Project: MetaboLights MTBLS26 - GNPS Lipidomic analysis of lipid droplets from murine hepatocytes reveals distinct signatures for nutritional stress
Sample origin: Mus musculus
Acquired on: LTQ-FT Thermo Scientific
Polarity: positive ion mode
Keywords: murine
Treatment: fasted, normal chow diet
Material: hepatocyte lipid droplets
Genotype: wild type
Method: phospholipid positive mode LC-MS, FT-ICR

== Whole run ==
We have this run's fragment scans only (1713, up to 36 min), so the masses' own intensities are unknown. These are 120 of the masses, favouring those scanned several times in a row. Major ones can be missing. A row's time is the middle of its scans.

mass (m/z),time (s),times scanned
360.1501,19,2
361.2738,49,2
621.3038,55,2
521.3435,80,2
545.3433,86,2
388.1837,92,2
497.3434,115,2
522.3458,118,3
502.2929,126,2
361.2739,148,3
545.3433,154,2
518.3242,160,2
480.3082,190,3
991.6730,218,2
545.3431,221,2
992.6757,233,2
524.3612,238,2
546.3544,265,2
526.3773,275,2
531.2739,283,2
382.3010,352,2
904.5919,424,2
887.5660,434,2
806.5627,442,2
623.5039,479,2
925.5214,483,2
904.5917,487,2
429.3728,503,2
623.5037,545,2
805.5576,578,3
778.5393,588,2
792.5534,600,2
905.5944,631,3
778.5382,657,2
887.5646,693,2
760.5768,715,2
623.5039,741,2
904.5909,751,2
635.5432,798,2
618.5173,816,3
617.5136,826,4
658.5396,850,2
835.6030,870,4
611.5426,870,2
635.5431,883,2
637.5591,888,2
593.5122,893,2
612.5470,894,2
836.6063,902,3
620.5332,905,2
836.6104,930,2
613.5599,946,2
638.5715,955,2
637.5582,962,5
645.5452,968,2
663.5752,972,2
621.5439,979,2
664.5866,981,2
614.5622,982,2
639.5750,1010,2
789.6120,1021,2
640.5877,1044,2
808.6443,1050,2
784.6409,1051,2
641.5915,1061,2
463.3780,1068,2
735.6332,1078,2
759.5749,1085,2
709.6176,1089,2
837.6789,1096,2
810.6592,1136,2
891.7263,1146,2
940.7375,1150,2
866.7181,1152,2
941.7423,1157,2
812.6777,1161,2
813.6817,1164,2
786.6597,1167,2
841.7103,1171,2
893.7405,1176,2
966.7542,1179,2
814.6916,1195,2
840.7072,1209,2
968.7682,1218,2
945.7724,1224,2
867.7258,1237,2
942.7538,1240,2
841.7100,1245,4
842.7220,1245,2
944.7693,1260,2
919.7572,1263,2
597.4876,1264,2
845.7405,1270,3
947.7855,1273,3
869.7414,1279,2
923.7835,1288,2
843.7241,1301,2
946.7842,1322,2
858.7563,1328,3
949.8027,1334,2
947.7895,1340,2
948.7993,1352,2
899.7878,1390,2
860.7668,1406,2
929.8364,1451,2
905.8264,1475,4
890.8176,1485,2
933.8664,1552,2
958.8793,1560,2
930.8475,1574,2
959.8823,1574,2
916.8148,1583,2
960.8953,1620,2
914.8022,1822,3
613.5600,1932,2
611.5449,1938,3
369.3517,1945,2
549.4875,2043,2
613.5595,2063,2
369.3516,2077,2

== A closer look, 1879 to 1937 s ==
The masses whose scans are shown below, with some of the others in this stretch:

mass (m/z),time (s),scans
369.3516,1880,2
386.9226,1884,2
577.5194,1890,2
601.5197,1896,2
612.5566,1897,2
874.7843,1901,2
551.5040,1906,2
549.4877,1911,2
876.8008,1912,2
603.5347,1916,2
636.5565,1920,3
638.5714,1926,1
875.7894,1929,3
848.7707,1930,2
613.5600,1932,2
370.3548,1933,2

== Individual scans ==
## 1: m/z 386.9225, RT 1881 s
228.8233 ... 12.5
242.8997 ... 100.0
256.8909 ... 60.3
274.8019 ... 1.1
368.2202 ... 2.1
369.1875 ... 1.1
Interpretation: Likely inorganic or metal-containing ion. Confidence 0.65.

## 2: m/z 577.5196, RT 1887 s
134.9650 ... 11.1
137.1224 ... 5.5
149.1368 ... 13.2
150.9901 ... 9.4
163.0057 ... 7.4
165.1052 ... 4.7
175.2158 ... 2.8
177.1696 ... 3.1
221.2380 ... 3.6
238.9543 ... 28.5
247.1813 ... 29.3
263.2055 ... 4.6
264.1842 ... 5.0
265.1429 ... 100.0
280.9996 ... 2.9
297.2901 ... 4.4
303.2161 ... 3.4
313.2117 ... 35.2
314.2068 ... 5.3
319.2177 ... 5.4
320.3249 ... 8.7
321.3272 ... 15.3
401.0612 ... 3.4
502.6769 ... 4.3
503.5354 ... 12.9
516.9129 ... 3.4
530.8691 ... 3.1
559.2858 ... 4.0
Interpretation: Tentative composition C37H69O4+. Some main peaks are unassigned, so the spectrum may be mixed.

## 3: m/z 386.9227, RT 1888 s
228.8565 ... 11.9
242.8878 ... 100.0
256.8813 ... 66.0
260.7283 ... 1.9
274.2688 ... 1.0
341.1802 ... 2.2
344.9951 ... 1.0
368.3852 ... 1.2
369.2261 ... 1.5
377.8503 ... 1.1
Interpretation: Likely inorganic or metal-containing ion. Confidence 0.65.

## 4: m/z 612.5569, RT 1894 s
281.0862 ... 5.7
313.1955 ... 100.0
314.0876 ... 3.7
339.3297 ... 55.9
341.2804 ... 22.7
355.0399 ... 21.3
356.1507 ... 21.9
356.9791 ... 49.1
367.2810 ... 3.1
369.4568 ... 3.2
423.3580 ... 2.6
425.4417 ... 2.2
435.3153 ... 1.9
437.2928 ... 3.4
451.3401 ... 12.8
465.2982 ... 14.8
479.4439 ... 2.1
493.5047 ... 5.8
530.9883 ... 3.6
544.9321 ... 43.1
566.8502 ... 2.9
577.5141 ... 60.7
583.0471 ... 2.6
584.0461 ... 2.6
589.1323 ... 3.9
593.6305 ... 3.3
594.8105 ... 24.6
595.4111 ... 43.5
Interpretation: Tentative composition C37H74NO5+. Some main peaks are unassigned, so the spectrum may be mixed.

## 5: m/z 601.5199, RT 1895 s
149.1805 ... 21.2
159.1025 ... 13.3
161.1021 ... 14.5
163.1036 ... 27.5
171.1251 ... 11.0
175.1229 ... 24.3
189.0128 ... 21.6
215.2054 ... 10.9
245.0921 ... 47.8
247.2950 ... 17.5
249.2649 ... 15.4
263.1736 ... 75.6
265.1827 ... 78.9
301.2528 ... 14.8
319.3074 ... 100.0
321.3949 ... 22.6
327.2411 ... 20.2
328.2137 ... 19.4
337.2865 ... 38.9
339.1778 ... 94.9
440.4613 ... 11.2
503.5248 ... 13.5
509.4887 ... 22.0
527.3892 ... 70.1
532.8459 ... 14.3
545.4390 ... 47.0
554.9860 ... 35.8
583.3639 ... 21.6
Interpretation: Tentative composition C39H69O4+. A better scan would help confirm this. Some main peaks are unassigned, so the spectrum may be mixed.

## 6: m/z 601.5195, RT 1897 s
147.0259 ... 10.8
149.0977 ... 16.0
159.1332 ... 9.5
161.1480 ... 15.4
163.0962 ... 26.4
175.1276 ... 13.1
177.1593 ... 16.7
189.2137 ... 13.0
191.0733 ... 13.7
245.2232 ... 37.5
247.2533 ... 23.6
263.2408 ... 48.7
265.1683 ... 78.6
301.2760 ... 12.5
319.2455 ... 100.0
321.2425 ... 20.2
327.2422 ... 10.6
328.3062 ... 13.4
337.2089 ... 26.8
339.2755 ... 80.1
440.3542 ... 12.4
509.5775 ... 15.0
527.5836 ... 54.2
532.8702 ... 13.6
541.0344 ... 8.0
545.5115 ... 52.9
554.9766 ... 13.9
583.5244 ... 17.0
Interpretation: Tentative composition C39H69O4+. Some main peaks are unassigned, so the spectrum may be mixed.

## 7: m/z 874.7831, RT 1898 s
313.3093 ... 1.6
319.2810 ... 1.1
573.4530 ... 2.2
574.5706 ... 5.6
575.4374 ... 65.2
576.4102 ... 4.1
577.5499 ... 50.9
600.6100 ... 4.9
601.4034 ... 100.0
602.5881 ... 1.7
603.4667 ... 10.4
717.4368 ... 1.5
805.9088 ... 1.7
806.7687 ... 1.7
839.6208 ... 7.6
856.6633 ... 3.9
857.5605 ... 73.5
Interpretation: Tentative composition C55H104NO6+. A better scan would help confirm this. Some main peaks are unassigned, so the spectrum may be mixed.

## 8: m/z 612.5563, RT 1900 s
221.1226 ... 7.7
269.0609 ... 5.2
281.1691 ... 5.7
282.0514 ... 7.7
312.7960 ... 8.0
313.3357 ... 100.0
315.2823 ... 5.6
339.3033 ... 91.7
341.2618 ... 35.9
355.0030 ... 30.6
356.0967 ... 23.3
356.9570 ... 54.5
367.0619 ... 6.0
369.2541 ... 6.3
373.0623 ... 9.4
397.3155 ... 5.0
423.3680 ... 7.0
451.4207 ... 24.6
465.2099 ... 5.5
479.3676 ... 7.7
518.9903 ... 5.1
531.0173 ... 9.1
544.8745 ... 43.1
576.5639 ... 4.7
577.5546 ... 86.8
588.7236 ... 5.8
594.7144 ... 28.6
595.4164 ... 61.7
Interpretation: Tentative composition C37H74NO5+. Some main peaks are unassigned, so the spectrum may be mixed.

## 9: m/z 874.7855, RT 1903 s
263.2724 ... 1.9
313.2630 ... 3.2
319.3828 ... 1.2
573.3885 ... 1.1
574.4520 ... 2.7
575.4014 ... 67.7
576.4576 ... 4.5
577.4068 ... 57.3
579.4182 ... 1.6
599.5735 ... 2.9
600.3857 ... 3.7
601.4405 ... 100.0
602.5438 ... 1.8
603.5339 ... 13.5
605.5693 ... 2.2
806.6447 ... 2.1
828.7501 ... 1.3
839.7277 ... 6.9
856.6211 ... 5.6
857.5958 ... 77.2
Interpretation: Tentative composition C55H104NO6+. Some main peaks are unassigned, so the spectrum may be mixed.

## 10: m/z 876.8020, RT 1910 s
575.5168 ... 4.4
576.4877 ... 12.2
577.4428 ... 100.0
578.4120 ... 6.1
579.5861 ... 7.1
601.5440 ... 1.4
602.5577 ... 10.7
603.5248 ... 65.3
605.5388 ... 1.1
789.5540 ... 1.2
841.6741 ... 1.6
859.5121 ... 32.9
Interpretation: Tentative composition C55H106NO6+. Some main peaks are unassigned, so the spectrum may be mixed.

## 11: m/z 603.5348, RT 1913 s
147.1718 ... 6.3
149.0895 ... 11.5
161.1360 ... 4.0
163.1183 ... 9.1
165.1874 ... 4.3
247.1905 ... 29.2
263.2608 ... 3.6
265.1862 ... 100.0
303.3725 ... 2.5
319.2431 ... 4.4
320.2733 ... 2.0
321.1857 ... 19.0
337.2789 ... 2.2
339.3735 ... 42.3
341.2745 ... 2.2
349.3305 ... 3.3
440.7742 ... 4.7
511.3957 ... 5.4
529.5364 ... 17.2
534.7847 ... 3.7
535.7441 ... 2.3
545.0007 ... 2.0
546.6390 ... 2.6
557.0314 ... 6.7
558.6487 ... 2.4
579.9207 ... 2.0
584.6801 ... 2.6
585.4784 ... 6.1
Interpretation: Tentative composition C39H71O4+. Some main peaks are unassigned, so the spectrum may be mixed.

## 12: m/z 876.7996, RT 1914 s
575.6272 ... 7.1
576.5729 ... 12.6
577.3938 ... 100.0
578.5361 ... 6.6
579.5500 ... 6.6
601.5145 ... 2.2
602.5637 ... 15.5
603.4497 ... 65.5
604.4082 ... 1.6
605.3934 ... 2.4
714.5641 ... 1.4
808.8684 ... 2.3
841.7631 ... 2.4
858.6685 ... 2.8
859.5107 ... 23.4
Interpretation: Tentative composition C55H106NO6+. A better scan would help confirm this. Some main peaks are unassigned, so the spectrum may be mixed.

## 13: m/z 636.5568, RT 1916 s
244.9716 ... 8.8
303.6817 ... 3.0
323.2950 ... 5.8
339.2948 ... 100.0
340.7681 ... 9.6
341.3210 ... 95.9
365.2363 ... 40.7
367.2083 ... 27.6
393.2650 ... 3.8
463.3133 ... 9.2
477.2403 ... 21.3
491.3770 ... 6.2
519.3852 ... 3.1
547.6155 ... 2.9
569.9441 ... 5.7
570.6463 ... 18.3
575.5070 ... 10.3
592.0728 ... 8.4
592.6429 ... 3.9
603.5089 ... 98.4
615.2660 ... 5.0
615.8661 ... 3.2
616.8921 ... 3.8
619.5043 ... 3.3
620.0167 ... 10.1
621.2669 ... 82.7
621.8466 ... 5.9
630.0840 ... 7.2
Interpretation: Tentative composition C39H74NO5+. Some main peaks are unassigned, so the spectrum may be mixed.

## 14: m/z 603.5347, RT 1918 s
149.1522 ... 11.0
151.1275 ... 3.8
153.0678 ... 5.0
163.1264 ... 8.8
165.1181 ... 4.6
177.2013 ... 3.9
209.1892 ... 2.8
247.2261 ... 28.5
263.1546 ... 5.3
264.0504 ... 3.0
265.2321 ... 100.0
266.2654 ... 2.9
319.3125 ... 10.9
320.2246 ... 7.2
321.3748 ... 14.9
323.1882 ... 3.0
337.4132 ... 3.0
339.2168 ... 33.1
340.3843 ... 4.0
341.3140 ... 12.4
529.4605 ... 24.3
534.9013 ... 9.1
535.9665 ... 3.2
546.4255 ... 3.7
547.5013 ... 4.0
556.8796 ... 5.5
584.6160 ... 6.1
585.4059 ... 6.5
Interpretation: Tentative composition C39H71O4+. Some main peaks are unassigned, so the spectrum may be mixed.

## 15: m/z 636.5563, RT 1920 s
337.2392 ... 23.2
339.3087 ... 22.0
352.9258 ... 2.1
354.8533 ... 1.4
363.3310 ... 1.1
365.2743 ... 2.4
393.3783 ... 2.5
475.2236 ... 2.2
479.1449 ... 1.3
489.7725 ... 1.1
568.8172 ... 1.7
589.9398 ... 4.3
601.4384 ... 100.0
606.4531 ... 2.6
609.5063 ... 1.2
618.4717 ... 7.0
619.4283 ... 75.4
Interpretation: Tentative composition C39H74NO5+. A better scan would help confirm this. Some main peaks are unassigned, so the spectrum may be mixed.

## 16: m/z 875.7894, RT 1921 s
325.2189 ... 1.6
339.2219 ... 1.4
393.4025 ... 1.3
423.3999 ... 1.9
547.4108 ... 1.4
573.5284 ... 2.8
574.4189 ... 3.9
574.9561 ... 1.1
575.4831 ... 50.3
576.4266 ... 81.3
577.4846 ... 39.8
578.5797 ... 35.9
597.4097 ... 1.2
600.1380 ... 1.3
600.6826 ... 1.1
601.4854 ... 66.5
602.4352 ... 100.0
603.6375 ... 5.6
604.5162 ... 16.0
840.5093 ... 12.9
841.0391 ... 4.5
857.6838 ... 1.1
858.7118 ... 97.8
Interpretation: Tentative composition C55H104NO6+. The selected precursor is its M+1 isotope peak.

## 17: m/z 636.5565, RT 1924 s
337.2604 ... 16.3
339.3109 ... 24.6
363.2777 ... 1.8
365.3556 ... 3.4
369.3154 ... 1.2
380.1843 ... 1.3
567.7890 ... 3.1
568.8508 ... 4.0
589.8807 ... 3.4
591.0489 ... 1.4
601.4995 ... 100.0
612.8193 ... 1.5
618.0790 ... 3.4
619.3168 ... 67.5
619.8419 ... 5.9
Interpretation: Tentative composition C39H74NO5+. A better scan would help confirm this. Some main peaks are unassigned, so the spectrum may be mixed.

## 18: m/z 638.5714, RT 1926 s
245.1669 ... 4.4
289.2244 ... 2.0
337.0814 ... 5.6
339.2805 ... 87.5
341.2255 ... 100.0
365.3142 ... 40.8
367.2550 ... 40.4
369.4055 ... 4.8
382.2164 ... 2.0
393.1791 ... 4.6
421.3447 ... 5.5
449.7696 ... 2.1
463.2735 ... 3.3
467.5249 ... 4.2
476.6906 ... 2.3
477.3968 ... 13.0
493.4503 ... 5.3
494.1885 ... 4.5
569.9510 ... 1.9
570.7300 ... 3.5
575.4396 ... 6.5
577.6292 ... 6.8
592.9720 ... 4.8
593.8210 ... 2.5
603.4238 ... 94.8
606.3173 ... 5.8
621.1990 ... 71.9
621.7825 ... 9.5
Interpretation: Tentative composition C39H76NO5+. A better scan would help confirm this. Some main peaks are unassigned, so the spectrum may be mixed.

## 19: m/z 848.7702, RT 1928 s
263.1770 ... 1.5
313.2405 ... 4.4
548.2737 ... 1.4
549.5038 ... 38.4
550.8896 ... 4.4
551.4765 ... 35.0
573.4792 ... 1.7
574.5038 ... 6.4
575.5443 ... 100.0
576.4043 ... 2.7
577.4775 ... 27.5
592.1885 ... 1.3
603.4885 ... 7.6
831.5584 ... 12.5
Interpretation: Tentative composition C53H102NO6+.
Annotated peaks: 577.4775: C36H65O5+; 575.5443: C38H71O3+; 574.5038: C33H68NO6+

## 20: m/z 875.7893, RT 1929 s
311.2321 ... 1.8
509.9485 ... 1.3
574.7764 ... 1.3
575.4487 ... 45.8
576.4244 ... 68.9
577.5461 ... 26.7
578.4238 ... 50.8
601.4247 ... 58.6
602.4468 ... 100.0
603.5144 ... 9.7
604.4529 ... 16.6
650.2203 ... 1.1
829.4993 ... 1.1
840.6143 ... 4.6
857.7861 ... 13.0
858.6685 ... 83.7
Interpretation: Tentative composition C55H104NO6+. The selected precursor is its M+1 isotope peak.

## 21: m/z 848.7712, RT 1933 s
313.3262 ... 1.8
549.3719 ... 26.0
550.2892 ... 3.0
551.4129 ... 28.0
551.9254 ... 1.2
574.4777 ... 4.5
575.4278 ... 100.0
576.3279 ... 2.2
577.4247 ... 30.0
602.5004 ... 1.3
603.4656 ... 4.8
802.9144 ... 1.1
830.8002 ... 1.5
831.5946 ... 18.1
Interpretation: Tentative composition C53H102NO6+. A better scan would help confirm this. Some main peaks are unassigned, so the spectrum may be mixed.

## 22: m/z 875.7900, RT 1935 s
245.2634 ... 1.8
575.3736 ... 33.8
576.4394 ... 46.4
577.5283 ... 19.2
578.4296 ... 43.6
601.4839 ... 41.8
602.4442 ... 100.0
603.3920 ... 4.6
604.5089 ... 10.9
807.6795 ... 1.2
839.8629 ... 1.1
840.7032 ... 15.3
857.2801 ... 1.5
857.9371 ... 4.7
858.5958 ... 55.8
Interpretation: Tentative composition C55H104NO6+. The selected precursor is its M+1 isotope peak.

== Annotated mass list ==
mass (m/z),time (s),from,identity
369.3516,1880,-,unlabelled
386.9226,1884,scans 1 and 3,probably an inorganic or metal-containing ion
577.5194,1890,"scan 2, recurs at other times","tentatively C37H69O4+ (the spectrum may be mixed) (perhaps background, or a peak's tail)"
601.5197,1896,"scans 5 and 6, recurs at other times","tentatively C39H69O4+ (the spectrum may be mixed) (perhaps background, or a peak's tail)"
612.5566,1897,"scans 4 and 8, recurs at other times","tentatively C37H74NO5+ (the spectrum may be mixed) (perhaps background, or a peak's tail)"
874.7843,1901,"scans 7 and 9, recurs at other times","tentatively C55H104NO6+ (the spectrum may be mixed) (perhaps background, or a peak's tail)"
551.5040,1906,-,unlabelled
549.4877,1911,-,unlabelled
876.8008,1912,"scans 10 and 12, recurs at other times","tentatively C55H106NO6+ (the spectrum may be mixed) (perhaps background, or a peak's tail)"
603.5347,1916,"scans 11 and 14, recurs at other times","tentatively C39H71O4+ (the spectrum may be mixed) (perhaps background, or a peak's tail)"
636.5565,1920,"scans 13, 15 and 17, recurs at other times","tentatively C39H74NO5+ (the spectrum may be mixed) (perhaps background, or a peak's tail)"
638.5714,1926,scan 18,tentatively C39H76NO5+ (the spectrum may be mixed)
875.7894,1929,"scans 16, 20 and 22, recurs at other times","perhaps an isotope peak of C55H104NO6+ (perhaps background, or a peak's tail)"
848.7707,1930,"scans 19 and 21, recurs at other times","tentatively C53H102NO6+ (perhaps background, or a peak's tail)"
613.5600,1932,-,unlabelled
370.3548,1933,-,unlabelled